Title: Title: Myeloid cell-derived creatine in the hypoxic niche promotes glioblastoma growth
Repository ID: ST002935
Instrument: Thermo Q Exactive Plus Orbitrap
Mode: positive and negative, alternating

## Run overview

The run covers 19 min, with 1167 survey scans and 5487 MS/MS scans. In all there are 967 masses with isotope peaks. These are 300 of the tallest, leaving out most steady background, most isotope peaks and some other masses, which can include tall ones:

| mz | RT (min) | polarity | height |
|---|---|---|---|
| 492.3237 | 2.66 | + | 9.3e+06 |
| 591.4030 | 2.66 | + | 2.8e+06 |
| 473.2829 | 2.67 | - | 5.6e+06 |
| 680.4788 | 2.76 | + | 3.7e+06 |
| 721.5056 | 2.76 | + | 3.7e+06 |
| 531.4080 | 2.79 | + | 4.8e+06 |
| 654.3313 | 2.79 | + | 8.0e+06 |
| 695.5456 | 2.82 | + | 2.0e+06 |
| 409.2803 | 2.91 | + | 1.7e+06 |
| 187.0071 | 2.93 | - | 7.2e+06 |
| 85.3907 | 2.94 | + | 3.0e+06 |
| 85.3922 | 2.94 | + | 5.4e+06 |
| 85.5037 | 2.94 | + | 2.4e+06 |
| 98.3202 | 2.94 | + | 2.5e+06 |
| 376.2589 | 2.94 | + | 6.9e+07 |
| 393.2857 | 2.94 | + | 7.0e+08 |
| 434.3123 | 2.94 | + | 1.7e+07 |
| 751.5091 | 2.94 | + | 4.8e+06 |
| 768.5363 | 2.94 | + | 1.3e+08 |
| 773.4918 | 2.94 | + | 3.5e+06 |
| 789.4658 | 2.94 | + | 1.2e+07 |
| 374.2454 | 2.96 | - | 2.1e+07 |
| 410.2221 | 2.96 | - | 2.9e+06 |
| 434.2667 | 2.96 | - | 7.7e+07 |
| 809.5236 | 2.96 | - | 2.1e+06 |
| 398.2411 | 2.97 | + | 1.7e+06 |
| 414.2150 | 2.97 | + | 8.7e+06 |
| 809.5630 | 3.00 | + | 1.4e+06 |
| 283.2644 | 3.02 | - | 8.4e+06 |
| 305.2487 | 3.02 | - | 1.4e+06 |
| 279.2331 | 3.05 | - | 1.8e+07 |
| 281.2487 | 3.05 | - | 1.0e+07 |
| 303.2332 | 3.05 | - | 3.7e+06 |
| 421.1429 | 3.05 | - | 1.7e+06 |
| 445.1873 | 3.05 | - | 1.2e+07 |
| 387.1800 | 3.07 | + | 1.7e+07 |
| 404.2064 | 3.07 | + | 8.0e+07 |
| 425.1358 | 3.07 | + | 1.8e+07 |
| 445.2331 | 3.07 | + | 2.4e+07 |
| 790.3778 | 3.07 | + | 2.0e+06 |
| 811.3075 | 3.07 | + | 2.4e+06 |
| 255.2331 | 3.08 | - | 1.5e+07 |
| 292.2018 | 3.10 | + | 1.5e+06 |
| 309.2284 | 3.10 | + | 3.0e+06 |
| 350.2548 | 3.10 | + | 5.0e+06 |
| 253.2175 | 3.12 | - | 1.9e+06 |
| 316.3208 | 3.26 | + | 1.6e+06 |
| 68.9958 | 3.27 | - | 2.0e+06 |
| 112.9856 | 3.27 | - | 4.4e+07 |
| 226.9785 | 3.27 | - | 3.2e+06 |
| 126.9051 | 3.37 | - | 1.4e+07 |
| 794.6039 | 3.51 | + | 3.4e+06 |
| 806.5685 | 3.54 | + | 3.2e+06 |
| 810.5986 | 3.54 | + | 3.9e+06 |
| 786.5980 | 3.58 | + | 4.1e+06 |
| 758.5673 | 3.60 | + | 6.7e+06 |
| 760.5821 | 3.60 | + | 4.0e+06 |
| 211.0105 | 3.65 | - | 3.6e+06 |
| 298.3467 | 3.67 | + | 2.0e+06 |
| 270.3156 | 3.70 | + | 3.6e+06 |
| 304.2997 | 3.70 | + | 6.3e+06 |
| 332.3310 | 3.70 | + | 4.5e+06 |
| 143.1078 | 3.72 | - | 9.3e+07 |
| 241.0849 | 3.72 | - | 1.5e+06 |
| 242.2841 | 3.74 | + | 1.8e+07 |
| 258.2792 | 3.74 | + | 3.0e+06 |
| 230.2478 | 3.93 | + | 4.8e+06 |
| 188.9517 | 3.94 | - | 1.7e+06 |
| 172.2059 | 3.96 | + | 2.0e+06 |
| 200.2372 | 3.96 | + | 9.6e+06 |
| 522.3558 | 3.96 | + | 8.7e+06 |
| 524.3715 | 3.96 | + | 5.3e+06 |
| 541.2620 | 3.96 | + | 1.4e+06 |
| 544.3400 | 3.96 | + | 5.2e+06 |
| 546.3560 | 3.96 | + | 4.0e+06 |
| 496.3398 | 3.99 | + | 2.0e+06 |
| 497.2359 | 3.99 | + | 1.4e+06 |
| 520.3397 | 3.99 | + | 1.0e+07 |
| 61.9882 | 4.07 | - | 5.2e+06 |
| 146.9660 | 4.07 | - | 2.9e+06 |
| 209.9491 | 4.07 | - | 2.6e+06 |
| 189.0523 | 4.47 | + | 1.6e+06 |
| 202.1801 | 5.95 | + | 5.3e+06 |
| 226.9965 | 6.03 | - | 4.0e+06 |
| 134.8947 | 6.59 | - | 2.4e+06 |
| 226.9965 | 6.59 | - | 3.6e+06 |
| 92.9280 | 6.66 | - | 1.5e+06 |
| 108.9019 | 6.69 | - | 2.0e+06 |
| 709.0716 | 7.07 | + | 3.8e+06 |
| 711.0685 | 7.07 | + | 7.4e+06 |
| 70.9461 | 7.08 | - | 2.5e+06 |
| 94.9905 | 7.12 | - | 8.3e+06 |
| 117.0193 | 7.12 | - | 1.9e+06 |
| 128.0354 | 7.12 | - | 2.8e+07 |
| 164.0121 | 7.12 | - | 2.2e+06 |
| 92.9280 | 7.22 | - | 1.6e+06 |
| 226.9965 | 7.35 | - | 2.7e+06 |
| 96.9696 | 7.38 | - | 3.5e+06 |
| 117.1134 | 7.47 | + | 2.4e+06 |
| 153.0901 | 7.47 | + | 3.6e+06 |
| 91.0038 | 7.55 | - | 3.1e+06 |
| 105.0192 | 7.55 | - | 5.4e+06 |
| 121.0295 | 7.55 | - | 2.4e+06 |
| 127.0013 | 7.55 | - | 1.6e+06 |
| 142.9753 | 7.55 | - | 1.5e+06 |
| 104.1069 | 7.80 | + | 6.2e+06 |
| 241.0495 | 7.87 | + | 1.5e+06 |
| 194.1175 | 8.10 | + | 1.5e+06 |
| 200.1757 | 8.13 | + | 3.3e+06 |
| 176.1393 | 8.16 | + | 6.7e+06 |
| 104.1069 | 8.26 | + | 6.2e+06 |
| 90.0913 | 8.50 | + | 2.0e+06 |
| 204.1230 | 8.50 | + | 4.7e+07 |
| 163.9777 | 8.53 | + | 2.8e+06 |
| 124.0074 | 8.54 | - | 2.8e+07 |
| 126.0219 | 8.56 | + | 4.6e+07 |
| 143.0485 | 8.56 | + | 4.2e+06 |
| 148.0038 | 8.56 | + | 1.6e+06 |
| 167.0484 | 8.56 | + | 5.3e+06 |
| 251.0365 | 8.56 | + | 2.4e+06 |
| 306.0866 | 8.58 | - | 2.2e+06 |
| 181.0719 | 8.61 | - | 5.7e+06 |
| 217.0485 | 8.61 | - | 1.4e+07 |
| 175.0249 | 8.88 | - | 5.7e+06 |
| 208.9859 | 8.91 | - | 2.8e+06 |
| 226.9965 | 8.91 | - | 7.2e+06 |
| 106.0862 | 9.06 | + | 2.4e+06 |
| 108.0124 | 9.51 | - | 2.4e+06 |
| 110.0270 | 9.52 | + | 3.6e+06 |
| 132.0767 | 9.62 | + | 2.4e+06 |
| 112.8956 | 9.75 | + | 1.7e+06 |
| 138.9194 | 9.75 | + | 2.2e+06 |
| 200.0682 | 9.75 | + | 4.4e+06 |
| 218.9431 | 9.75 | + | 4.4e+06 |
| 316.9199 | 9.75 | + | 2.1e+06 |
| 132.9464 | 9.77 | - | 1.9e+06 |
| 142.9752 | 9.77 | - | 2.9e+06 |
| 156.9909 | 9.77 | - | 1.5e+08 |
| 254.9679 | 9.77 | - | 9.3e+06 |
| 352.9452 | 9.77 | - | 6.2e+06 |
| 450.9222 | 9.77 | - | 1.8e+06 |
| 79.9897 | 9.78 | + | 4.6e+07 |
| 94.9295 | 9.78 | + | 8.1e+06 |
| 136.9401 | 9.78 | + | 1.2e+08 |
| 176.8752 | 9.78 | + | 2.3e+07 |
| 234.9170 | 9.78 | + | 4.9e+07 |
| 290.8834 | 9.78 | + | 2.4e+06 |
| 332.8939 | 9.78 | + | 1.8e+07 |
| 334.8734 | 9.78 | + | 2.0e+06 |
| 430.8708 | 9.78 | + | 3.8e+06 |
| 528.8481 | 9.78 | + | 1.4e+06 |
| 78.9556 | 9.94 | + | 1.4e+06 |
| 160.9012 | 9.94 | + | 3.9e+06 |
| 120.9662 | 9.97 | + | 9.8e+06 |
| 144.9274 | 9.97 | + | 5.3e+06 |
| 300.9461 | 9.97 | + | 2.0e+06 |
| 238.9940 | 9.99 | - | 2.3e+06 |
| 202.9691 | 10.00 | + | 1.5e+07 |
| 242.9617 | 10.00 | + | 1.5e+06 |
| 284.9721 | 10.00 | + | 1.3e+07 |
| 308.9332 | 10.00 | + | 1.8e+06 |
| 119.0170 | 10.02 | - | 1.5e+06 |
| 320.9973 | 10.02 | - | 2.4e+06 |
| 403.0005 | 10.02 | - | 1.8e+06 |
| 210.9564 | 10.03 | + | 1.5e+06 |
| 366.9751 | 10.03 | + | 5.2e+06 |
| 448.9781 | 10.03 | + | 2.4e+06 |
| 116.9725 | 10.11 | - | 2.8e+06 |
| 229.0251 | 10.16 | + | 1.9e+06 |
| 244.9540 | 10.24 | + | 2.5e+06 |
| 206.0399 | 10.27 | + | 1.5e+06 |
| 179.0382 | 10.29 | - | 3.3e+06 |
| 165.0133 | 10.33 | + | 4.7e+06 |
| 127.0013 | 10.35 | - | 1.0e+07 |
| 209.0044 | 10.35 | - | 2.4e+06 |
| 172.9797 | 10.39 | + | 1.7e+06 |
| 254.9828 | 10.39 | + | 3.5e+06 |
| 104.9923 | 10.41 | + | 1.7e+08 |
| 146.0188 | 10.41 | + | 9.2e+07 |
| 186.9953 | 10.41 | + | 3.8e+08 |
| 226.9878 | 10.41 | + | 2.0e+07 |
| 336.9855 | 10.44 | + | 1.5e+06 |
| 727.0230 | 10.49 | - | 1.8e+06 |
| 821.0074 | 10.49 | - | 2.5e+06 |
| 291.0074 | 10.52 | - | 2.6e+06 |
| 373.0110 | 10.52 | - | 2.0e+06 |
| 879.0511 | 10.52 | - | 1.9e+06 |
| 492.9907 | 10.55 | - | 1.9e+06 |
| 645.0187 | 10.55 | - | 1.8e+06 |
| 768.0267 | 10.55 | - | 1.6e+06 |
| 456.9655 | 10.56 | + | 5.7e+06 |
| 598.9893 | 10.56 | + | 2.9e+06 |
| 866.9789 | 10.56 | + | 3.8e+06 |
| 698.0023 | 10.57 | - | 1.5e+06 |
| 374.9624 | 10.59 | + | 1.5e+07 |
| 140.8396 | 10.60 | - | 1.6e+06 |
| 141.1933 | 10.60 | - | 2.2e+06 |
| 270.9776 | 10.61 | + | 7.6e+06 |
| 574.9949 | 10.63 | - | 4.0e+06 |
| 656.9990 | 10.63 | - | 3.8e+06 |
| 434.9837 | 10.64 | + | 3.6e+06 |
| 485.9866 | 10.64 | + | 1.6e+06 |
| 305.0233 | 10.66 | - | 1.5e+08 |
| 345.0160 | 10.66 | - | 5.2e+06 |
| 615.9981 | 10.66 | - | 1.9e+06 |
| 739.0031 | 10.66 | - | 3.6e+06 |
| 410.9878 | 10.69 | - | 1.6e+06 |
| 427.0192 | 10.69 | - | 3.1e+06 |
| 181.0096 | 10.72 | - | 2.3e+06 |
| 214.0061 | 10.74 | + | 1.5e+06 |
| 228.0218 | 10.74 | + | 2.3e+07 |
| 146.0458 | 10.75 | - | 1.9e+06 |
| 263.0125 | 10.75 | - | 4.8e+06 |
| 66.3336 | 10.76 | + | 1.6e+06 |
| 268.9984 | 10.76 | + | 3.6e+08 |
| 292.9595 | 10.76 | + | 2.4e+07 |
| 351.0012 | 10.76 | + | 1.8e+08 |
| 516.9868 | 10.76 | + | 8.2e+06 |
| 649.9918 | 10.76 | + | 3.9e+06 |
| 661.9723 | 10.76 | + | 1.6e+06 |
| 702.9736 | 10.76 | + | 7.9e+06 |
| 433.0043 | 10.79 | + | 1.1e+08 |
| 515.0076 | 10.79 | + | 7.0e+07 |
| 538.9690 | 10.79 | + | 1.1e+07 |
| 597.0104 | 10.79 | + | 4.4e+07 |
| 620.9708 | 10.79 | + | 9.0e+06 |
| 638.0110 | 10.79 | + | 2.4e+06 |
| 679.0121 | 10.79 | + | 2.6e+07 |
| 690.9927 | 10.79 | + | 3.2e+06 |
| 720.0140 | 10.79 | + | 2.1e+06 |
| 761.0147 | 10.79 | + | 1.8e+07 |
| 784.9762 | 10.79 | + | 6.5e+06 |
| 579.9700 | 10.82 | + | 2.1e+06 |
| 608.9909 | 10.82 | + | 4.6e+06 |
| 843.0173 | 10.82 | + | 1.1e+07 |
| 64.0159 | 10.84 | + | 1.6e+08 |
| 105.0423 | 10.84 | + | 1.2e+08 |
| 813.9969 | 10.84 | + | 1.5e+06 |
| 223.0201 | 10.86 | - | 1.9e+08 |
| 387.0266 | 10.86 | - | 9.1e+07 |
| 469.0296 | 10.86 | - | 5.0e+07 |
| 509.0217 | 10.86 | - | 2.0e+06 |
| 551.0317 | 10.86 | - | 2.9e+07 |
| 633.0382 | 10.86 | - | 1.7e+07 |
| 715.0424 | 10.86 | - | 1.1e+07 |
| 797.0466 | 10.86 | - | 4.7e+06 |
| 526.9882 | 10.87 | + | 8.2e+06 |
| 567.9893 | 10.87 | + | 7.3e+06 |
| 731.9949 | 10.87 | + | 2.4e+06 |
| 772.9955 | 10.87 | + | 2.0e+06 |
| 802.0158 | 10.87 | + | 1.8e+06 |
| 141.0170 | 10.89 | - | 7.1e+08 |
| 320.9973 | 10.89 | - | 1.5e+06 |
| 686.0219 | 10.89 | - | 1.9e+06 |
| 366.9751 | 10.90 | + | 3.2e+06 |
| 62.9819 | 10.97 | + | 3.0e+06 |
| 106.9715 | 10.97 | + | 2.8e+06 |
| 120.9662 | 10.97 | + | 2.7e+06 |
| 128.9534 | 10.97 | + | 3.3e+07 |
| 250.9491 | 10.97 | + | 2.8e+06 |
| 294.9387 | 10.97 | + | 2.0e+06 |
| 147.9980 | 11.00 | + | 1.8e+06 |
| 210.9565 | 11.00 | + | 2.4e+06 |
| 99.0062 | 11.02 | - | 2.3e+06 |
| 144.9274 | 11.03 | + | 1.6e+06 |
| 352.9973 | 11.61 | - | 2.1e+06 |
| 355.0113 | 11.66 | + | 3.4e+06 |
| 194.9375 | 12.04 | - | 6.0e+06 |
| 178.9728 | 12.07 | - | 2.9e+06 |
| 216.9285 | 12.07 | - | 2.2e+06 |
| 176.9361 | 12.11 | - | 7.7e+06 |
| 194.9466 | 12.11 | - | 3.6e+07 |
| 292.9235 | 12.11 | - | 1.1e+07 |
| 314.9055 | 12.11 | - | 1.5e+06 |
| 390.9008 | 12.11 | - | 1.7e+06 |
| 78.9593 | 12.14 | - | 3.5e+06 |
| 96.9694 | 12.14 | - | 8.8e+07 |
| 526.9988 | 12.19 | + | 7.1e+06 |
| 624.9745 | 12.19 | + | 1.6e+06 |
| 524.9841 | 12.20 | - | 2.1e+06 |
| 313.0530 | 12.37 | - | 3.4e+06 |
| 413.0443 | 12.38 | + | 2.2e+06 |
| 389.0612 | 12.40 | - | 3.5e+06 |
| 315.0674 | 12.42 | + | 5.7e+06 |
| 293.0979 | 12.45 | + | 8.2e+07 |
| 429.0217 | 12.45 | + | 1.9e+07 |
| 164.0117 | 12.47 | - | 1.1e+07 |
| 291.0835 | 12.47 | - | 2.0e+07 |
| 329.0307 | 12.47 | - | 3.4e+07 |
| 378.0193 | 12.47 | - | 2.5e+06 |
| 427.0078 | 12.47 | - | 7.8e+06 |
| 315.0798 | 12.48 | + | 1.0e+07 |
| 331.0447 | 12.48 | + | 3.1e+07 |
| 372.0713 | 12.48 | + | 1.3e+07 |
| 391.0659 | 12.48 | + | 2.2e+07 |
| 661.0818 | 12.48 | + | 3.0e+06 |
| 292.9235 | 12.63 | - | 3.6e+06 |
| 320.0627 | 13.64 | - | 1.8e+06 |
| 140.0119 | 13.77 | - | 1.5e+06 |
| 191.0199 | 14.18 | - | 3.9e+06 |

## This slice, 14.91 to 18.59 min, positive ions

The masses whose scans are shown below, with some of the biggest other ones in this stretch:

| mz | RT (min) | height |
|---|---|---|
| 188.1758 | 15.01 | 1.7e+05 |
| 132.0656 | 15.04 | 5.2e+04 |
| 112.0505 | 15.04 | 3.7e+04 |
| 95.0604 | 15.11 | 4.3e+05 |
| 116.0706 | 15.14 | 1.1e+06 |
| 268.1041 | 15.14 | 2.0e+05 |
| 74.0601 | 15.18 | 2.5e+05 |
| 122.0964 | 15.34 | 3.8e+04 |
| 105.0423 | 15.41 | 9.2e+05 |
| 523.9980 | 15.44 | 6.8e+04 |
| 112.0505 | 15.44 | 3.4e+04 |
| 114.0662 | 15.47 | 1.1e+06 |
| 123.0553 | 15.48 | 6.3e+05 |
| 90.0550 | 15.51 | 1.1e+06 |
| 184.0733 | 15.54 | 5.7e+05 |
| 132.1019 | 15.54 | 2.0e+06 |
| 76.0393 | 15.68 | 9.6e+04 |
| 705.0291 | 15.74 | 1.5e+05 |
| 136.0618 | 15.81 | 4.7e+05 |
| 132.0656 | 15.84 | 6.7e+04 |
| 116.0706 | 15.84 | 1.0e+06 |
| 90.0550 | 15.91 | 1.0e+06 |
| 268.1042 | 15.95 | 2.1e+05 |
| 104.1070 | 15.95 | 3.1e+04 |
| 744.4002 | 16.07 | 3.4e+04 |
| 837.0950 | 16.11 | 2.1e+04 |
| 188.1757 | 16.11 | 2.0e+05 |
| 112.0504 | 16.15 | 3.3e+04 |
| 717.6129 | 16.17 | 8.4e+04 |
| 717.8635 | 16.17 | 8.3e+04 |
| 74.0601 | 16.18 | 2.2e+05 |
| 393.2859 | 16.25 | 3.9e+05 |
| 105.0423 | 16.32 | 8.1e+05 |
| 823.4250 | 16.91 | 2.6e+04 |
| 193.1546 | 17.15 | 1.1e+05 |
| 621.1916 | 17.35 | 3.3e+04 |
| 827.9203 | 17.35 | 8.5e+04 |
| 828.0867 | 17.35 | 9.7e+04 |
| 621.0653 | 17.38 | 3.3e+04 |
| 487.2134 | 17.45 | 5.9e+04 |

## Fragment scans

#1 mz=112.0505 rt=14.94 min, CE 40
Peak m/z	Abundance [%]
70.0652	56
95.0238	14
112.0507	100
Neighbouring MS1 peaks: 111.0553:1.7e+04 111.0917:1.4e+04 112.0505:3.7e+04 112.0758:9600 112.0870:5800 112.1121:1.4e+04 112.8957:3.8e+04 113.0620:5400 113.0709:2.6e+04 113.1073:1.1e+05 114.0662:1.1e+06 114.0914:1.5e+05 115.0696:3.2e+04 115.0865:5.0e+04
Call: Composition C4H6N3O+; not identified further. This scan alone may not settle the call.

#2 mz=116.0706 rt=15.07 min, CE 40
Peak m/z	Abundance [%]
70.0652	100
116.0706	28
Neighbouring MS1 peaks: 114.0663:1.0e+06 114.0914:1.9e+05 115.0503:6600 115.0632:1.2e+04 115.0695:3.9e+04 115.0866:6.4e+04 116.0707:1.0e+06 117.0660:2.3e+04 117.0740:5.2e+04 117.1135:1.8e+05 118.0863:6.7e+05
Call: Composition C5H10NO2+; not identified further. May be an in-source fragment.
Peaks:
  m/z 70.0652 C4H8N+ (CH2O2 lost)
  m/z 116.0706 C5H10NO2+ precursor

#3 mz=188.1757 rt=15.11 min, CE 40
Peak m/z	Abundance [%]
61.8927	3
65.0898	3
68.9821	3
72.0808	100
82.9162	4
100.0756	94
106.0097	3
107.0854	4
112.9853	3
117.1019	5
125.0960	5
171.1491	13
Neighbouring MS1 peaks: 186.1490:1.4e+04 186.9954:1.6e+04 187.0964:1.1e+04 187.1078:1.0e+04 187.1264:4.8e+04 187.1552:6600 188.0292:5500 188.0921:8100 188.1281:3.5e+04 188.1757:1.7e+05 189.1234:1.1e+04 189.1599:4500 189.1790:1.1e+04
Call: Likely N1-Acetylspermidine, CC(=O)NCCCNCCCCN or a close isomer (C9H21N3O, [M+H]+). Likely class: Carboximidic acids and derivatives.
Peaks:
  m/z 72.0808 C4H10N+ (C5H12N2O lost)
  m/z 100.0756 C5H10NO+ (C4H12N2 lost)
  m/z 117.1019 C5H13N2O+ (C4H9N lost)
  m/z 171.1491 C9H19N2O+ (NH3 lost)
Structure candidates for C9H21N3O [M+H]+, most likely first:
  N1-Acetylspermidine, CC(=O)NCCCNCCCCN 0.35
  other 0.65

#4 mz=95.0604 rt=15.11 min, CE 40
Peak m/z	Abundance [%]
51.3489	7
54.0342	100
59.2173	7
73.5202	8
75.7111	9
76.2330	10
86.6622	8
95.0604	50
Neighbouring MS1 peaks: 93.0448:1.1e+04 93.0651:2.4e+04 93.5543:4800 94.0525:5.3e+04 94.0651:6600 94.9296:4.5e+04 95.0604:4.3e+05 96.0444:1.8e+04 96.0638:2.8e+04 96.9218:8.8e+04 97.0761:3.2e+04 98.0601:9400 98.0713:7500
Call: Composition C5H7N2+; not identified further. This scan alone may not settle the call.
Peaks:
  m/z 54.0342 C3H4N+ (C2H3N lost)
  m/z 95.0604 C5H7N2+ precursor

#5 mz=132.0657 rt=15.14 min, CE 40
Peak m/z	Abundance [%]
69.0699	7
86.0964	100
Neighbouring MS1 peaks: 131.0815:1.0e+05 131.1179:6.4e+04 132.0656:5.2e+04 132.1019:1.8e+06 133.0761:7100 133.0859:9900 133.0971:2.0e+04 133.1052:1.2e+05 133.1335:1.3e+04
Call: Best ion formula, uncertain: C5H10NO3+. The call may need more than this one scan. Much of the strong signal is not assigned to this ion. The spectrum may be mixed.

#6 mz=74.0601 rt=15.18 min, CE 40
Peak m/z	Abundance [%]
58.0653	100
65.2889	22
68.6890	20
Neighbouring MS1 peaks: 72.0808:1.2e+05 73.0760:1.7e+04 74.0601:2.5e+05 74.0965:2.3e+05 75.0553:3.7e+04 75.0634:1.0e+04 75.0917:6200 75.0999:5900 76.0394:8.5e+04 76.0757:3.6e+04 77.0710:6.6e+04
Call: Composition C3H8NO+; not identified further. This scan alone may not settle the call.

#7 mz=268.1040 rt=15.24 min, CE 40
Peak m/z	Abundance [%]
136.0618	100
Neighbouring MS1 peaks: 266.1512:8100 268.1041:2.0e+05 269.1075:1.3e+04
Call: Composition C10H14N5O4+; not identified further.
Peaks:
  m/z 136.0618 C5H6N5+ (C5H8O4 lost)
Structure candidates for C10H13N5O4 [M+H]+, most likely first:
  2-(hydroxymethyl)-5-(2-imino-1H-purin-9-yl)oxolane-3,4-diol, N=c1nc2c(c[nH]1)ncn2C1OC(CO)C(O)C1O 0.26
  Adenosine, Nc1ncnc2c1ncn2C1OC(CO)C(O)C1O 0.07
  Nc1nncc2c1ncn2C1OC(CO)C(O)C1O 0.04
  2-(6-aminopurin-9-yl)oxane-3,4,5-triol, Nc1ncnc2c1ncn2C1OCC(O)C(O)C1O 0.04
  other 0.59

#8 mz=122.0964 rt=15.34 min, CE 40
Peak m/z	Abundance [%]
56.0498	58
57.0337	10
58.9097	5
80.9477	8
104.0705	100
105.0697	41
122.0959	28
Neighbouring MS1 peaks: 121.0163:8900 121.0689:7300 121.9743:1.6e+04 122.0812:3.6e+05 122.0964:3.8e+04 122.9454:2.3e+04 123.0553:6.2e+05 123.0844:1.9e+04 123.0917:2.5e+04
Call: Composition C8H12N+; not identified further. The spectrum may be mixed.

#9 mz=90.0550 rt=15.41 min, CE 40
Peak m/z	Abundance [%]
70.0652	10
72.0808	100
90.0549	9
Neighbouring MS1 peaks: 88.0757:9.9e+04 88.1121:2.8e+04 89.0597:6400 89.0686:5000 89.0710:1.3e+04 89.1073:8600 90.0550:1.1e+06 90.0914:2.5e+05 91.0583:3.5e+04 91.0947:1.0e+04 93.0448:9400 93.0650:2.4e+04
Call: Composition C3H8NO2+; not identified further. Much of the strong signal is not assigned to this ion.

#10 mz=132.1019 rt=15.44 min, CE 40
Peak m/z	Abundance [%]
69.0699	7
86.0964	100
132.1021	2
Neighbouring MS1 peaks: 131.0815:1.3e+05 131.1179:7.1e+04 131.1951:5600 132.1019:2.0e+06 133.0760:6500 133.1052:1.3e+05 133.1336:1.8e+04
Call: Tentatively Isoleucine, CCC(C)C(N)C(=O)O or a related isomer (C6H13NO2, [M+H]+). Likely class: Carboxylic acids and derivatives.
Peaks:
  m/z 69.0699 C5H9+ (CH5NO2 lost)
  m/z 86.0964 C5H12N+ (CH2O2 lost)
  m/z 132.1021 C6H14NO2+ precursor

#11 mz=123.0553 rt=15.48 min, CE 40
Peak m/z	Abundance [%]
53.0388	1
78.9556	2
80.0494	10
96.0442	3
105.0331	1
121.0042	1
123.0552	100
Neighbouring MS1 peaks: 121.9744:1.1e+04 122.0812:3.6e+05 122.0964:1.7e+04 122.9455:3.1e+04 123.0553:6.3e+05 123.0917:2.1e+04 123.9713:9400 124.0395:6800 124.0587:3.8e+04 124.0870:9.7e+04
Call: [M+H]+ of C6H6N2O; best candidate, uncertain: Nicotinamide, NC(=O)c1cccnc1.
Peaks:
  m/z 53.0388 C4H5+ (C2H2N2O lost)
  m/z 80.0494 C5H6N+ (HNCO lost)
  m/z 96.0442 C5H6NO+ (HCN lost)
  m/z 123.0552 C6H7N2O+ precursor
Structure candidates for C6H6N2O [M+H]+, most likely first:
  Nicotinamide, NC(=O)c1cccnc1 0.61
  Isonicotinamide, NC(=O)c1ccncc1 0.16
  other 0.23

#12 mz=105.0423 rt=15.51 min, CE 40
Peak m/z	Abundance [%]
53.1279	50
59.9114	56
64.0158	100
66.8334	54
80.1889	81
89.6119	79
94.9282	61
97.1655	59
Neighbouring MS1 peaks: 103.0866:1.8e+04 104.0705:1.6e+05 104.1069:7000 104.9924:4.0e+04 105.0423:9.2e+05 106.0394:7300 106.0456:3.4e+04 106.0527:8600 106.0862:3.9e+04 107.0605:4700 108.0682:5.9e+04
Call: Best ion formula, uncertain: C4H6N2Na+. Much of the strong signal is not assigned to this ion.

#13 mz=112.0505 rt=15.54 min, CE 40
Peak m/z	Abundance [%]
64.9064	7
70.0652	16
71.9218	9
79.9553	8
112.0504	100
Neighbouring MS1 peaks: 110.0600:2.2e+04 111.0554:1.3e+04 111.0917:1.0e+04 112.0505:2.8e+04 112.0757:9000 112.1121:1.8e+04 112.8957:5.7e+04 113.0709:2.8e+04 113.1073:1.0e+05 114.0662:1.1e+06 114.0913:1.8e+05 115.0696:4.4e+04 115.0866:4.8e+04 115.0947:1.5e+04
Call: Best ion formula, uncertain: C4H6N3O+.

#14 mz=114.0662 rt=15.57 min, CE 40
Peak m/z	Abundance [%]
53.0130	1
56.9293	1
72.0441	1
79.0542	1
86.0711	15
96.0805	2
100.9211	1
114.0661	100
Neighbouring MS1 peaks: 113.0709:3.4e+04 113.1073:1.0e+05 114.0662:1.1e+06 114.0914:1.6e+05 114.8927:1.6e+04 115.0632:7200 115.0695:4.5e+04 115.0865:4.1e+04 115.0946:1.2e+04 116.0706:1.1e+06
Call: Tentatively Creatinine, CN1CC(=O)NC1=N or a related isomer (C4H7N3O, [M+H]+).
Peaks:
  m/z 53.0130 C2HN2+ (C2H7NO lost)
  m/z 72.0441 C3H6NO+ (CH2N2 lost)
  m/z 86.0711 C3H8N3+ (CO lost)
  m/z 114.0661 C4H8N3O+ precursor
Structure candidates, most likely first:
  Creatinine, CN1CC(=O)NC1=N as [M+H]+ 0.37
  Creatine, CN(CC(=O)O)C(=N)N as [M+H-H2O]+ 0.07
  other 0.56

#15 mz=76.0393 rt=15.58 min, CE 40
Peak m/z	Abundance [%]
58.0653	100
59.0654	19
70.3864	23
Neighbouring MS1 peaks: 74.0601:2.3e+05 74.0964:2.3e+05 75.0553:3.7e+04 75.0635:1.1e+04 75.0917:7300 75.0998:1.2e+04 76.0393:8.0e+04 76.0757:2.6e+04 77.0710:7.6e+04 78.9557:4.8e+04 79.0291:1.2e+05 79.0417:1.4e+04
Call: Best ion formula, uncertain: C2H6NO2+. Much of the strong signal is not assigned to this ion.

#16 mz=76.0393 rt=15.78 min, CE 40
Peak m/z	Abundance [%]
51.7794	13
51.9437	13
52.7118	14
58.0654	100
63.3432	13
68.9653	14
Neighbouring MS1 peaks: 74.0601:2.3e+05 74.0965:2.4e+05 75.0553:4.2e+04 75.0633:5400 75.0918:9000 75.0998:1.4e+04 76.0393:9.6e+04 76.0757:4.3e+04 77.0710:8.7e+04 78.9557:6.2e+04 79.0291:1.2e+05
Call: Best ion formula, uncertain: C2H6NO2+. Much of the strong signal is not assigned to this ion.

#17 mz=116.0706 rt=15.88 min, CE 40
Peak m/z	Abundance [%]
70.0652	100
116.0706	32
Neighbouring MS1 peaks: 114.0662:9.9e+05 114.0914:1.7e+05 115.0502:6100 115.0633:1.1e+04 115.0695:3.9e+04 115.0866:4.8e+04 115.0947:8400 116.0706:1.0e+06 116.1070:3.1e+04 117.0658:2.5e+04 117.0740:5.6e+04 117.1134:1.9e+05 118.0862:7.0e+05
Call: Likely Proline, O=C(O)C1CCCN1 or a close isomer (C5H9NO2, [M+H]+).
Peaks:
  m/z 70.0652 C4H8N+ (CH2O2 lost)
  m/z 116.0706 C5H10NO2+ precursor
Structure candidates for C5H9NO2 [M+H]+, most likely first:
  Proline, O=C(O)C1CCCN1 0.49
  other 0.51

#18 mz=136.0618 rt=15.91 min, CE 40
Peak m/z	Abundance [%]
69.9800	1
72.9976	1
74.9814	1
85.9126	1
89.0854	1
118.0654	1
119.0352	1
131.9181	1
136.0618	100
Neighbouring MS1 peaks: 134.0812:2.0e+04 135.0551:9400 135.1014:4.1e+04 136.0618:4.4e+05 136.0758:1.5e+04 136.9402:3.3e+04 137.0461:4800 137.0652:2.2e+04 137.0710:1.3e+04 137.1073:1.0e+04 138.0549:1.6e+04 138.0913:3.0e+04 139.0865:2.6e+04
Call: Best ion formula, uncertain: C5H6N5+.

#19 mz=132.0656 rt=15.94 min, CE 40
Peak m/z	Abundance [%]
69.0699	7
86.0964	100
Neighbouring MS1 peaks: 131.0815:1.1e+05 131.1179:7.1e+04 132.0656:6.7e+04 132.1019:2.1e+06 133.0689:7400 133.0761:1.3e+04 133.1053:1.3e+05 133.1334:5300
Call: Best ion formula, uncertain: C5H10NO3+. The call may need more than this one scan. Much of the strong signal is not assigned to this ion. The spectrum may be mixed.

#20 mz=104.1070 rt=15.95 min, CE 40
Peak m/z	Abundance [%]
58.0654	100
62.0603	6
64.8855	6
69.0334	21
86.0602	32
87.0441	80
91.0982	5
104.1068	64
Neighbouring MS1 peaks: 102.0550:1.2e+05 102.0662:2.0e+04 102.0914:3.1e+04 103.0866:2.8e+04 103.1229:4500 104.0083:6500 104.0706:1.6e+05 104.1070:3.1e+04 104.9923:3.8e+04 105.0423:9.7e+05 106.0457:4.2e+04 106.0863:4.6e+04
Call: Likely Choline, C[N+](C)(C)CCO or a close isomer (C5H14NO, [M]+). The spectrum may be mixed.

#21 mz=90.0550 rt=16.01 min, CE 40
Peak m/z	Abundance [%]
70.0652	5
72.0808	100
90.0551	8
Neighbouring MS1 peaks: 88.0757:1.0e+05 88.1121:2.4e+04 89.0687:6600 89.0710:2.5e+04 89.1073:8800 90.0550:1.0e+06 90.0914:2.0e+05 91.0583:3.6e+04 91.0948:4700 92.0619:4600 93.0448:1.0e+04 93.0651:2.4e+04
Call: Composition C3H8NO2+; not identified further. Much of the strong signal is not assigned to this ion.

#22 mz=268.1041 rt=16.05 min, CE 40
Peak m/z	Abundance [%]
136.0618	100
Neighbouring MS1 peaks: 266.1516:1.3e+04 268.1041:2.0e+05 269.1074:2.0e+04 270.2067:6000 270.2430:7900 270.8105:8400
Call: Composition C10H14N5O4+; not identified further.
Peaks:
  m/z 136.0618 C5H6N5+ (C5H8O4 lost)
Structure candidates for C10H13N5O4 [M+H]+, most likely first:
  2-(hydroxymethyl)-5-(2-imino-1H-purin-9-yl)oxolane-3,4-diol, N=c1nc2c(c[nH]1)ncn2C1OC(CO)C(O)C1O 0.14
  Adenosine, Nc1ncnc2c1ncn2C1OC(CO)C(O)C1O 0.08
  2-(6-aminopurin-9-yl)oxane-3,4,5-triol, Nc1ncnc2c1ncn2C1OCC(O)C(O)C1O 0.04
  Nc1nncc2c1ncn2C1OC(CO)C(O)C1O 0.04
  other 0.70

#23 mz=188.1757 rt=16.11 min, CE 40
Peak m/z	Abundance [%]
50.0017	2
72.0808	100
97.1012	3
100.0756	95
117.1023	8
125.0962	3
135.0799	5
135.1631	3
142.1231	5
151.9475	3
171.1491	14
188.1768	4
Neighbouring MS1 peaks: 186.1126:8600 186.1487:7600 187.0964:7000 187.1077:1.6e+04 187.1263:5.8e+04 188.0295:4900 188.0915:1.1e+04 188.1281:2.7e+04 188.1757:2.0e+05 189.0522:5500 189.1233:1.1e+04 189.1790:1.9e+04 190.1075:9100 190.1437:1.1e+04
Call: Likely N1-Acetylspermidine, CC(=O)NCCCNCCCCN or a close isomer (C9H21N3O, [M+H]+).
Peaks:
  m/z 72.0808 C4H10N+ (C5H12N2O lost)
  m/z 100.0756 C5H10NO+ (C4H12N2 lost)
  m/z 117.1023 C5H13N2O+ (C4H9N lost)
  m/z 142.1231 C8H16NO+ (CH6N2 lost)
  m/z 171.1491 C9H19N2O+ (NH3 lost)
  m/z 188.1768 C9H22N3O+ precursor
Structure candidates for C9H21N3O [M+H]+, most likely first:
  N1-Acetylspermidine, CC(=O)NCCCNCCCCN 0.35
  other 0.65

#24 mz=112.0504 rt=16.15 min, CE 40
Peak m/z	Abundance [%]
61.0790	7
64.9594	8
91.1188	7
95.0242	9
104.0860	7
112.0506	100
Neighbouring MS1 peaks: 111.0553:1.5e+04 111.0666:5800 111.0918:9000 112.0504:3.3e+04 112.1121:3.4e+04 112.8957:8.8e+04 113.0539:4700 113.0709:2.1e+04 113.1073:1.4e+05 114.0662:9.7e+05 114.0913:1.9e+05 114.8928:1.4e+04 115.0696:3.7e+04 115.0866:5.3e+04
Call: Likely formula C4H5N3O ([M+H]+, ion C4H6N3O+). The spectrum may be mixed.

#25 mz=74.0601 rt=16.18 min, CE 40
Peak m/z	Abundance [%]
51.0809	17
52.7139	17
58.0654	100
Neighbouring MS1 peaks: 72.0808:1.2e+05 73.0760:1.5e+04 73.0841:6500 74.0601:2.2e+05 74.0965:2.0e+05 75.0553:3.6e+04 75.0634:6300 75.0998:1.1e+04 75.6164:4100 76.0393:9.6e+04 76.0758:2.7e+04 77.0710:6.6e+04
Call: Composition C3H8NO+; not identified further. This scan alone may not settle the call.

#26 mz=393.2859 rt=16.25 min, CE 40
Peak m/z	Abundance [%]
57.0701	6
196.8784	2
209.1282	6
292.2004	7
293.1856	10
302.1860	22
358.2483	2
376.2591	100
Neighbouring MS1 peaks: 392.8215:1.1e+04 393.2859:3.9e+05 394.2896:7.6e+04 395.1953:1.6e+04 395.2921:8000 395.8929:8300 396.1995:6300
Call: [M+NH4]+ of C21H33N3O3; best candidate, uncertain: CC(C)(C)C(=O)Nc1cc(NC(=O)C(C)(C)C)cc(NC(=O)C(C)(C)C)c1.
Peaks:
  m/z 57.0701 C4H9+
  m/z 209.1282 C11H17N2O2+ (C10H20N2O lost)
  m/z 293.1856 C16H25N2O3+ (C5H12N2 lost)
  m/z 376.2591 C21H34N3O3+ (NH3 lost)
Structure candidates for C21H33N3O3 [M+NH4]+, most likely first:
  CC(C)(C)C(=O)Nc1cc(NC(=O)C(C)(C)C)cc(NC(=O)C(C)(C)C)c1 0.65
  N-[3,5-bis(2-methylbutanoylamino)phenyl]-2-methylbutanamide, CCC(C)C(=O)Nc1cc(NC(=O)C(C)CC)cc(NC(=O)C(C)CC)c1 0.05
  other 0.30

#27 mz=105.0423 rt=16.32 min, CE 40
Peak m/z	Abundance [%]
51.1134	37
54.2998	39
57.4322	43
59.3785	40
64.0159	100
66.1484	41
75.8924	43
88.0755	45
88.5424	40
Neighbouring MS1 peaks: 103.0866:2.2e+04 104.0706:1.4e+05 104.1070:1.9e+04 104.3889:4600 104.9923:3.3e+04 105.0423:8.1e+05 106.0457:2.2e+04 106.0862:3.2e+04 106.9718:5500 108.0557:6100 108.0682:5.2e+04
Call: Best ion formula, uncertain: C4H6N2Na+. Much of the strong signal is not assigned to this ion.

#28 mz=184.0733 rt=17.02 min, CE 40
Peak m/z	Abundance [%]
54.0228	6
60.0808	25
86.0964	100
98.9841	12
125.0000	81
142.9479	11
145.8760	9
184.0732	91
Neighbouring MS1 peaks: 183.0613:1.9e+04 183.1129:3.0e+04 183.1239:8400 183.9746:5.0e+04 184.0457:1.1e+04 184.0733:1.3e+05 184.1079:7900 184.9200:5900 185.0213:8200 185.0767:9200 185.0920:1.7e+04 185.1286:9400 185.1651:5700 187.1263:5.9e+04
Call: Phosphocholine, C[N+](C)(C)CCOP(=O)([O-])O; C5H15NO4P, [M]+. No standard was run.
Peaks:
  m/z 60.0808 C3H10N+ protonated trimethylamine
  m/z 86.0964 C5H12N+ (H3PO4 lost)
  m/z 98.9841 H4O4P+ (C5H11N lost)
  m/z 125.0000 C2H6O4P+ (C3H9N lost)
  m/z 184.0732 C5H15NO4P+ precursor
Structure candidates for C5H14NO4P [M]+, most likely first:
  Phosphocholine, C[N+](C)(C)CCOP(=O)([O-])O 0.96
  other 0.04

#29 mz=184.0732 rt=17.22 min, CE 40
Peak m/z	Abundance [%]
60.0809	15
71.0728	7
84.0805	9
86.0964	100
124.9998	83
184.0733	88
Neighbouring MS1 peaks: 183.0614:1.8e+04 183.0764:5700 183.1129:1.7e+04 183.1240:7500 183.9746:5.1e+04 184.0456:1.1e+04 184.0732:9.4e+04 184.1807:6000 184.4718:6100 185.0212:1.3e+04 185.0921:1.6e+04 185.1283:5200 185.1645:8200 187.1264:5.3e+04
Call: Phosphocholine, C[N+](C)(C)CCOP(=O)([O-])O; C5H15NO4P, [M]+. No standard was run.
Peaks:
  m/z 60.0809 C3H10N+ protonated trimethylamine
  m/z 84.0805 C5H10N+
  m/z 86.0964 C5H12N+ (H3PO4 lost)
  m/z 124.9998 C2H6O4P+ (C3H9N lost)
  m/z 184.0733 C5H15NO4P+ precursor
Structure candidates for C5H14NO4P [M]+, most likely first:
  Phosphocholine, C[N+](C)(C)CCOP(=O)([O-])O 0.96
  other 0.04

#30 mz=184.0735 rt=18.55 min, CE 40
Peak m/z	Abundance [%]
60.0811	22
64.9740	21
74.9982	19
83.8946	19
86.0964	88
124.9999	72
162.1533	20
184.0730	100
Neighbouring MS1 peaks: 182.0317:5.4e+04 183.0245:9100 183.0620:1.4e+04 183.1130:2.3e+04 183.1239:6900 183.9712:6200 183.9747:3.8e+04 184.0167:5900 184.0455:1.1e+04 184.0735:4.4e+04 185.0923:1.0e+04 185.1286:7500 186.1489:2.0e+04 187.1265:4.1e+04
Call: Composition C5H15NO4P+; not identified further.
Peaks:
  m/z 60.0811 C3H10N+ (C2H5O4P lost)
  m/z 86.0964 C5H12N+ (H3PO4 lost)
  m/z 124.9999 C2H6O4P+ (C3H9N lost)
  m/z 184.0730 C5H15NO4P+ precursor

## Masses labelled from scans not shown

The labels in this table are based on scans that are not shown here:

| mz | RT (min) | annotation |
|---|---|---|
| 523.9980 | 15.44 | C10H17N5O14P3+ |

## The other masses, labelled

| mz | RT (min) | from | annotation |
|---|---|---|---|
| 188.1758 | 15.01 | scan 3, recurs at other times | likely N1-Acetylspermidine or an isomer, C9H21N3O [M+H]+ (perhaps background, or a peak's tail) |
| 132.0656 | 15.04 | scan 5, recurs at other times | tentatively C5H10NO3+ (the spectrum may be mixed) (perhaps background, or a peak's tail) |
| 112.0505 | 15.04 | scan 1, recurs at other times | probably C4H6N3O+ (perhaps background, or a peak's tail) |
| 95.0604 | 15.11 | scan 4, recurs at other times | probably C5H7N2+ (perhaps background, or a peak's tail) |
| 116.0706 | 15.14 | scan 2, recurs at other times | C5H10NO2+ (perhaps background, or a peak's tail) |
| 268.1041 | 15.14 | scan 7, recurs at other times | C10H14N5O4+ (perhaps background, or a peak's tail) |
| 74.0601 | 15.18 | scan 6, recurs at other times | probably C3H8NO+ (perhaps background, or a peak's tail) |
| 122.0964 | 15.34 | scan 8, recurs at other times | probably C8H12N+ (the spectrum may be mixed) (perhaps background, or a peak's tail) |
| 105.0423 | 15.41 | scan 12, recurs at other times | tentatively C4H6N2Na+ (the spectrum may be mixed) (perhaps background, or a peak's tail) |
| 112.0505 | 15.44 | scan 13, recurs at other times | tentatively C4H6N3O+ (perhaps background, or a peak's tail) |
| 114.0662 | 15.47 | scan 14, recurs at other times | tentatively Creatinine or an isomer, C4H7N3O [M+H]+ (perhaps background, or a peak's tail) |
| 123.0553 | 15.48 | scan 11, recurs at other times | tentatively Nicotinamide, C6H6N2O [M+H]+ (perhaps background, or a peak's tail) |
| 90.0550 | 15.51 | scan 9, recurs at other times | probably C3H8NO2+ (the spectrum may be mixed) (perhaps background, or a peak's tail) |
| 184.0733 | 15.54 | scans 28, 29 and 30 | Phosphocholine, C5H15NO4P [M]+ |
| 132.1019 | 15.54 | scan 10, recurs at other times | tentatively Isoleucine or an isomer, C6H13NO2 [M+H]+ (perhaps background, or a peak's tail) |
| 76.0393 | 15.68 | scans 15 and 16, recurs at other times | tentatively C2H6NO2+ (the spectrum may be mixed) (perhaps background, or a peak's tail) |
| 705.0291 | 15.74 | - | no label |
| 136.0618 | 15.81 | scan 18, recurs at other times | tentatively C5H6N5+ (perhaps background, or a peak's tail) |
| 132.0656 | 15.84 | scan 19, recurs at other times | tentatively C5H10NO3+ (the spectrum may be mixed) (perhaps background, or a peak's tail) |
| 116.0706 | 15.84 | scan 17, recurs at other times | likely Proline or an isomer, C5H9NO2 [M+H]+ (perhaps background, or a peak's tail) |
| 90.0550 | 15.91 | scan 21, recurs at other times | probably C3H8NO2+ (the spectrum may be mixed) (perhaps background, or a peak's tail) |
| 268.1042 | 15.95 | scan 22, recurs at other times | C10H14N5O4+ (perhaps background, or a peak's tail) |
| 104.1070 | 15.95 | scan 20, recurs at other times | likely Choline or an isomer, C5H14NO [M]+ (the spectrum may be mixed) (perhaps background, or a peak's tail) |
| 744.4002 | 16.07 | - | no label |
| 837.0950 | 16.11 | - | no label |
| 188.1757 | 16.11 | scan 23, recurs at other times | likely N1-Acetylspermidine or an isomer, C9H21N3O [M+H]+ (perhaps background, or a peak's tail) |
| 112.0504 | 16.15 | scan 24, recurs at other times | probably C4H5N3O [M+H]+ (the spectrum may be mixed) (perhaps background, or a peak's tail) |
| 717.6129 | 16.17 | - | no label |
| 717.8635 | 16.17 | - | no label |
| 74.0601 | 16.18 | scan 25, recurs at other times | probably C3H8NO+ (perhaps background, or a peak's tail) |
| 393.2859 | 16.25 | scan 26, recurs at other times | tentatively CC(C)(C)C(=O)Nc1cc(NC(=O)C(C)(C)C)cc(NC(=O)C(C)(C)C)c1, C21H33N3O3 [M+NH4]+, usually a lab contaminant (perhaps background, or a peak's tail) |
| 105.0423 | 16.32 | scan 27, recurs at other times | tentatively C4H6N2Na+ (the spectrum may be mixed) (perhaps background, or a peak's tail) |
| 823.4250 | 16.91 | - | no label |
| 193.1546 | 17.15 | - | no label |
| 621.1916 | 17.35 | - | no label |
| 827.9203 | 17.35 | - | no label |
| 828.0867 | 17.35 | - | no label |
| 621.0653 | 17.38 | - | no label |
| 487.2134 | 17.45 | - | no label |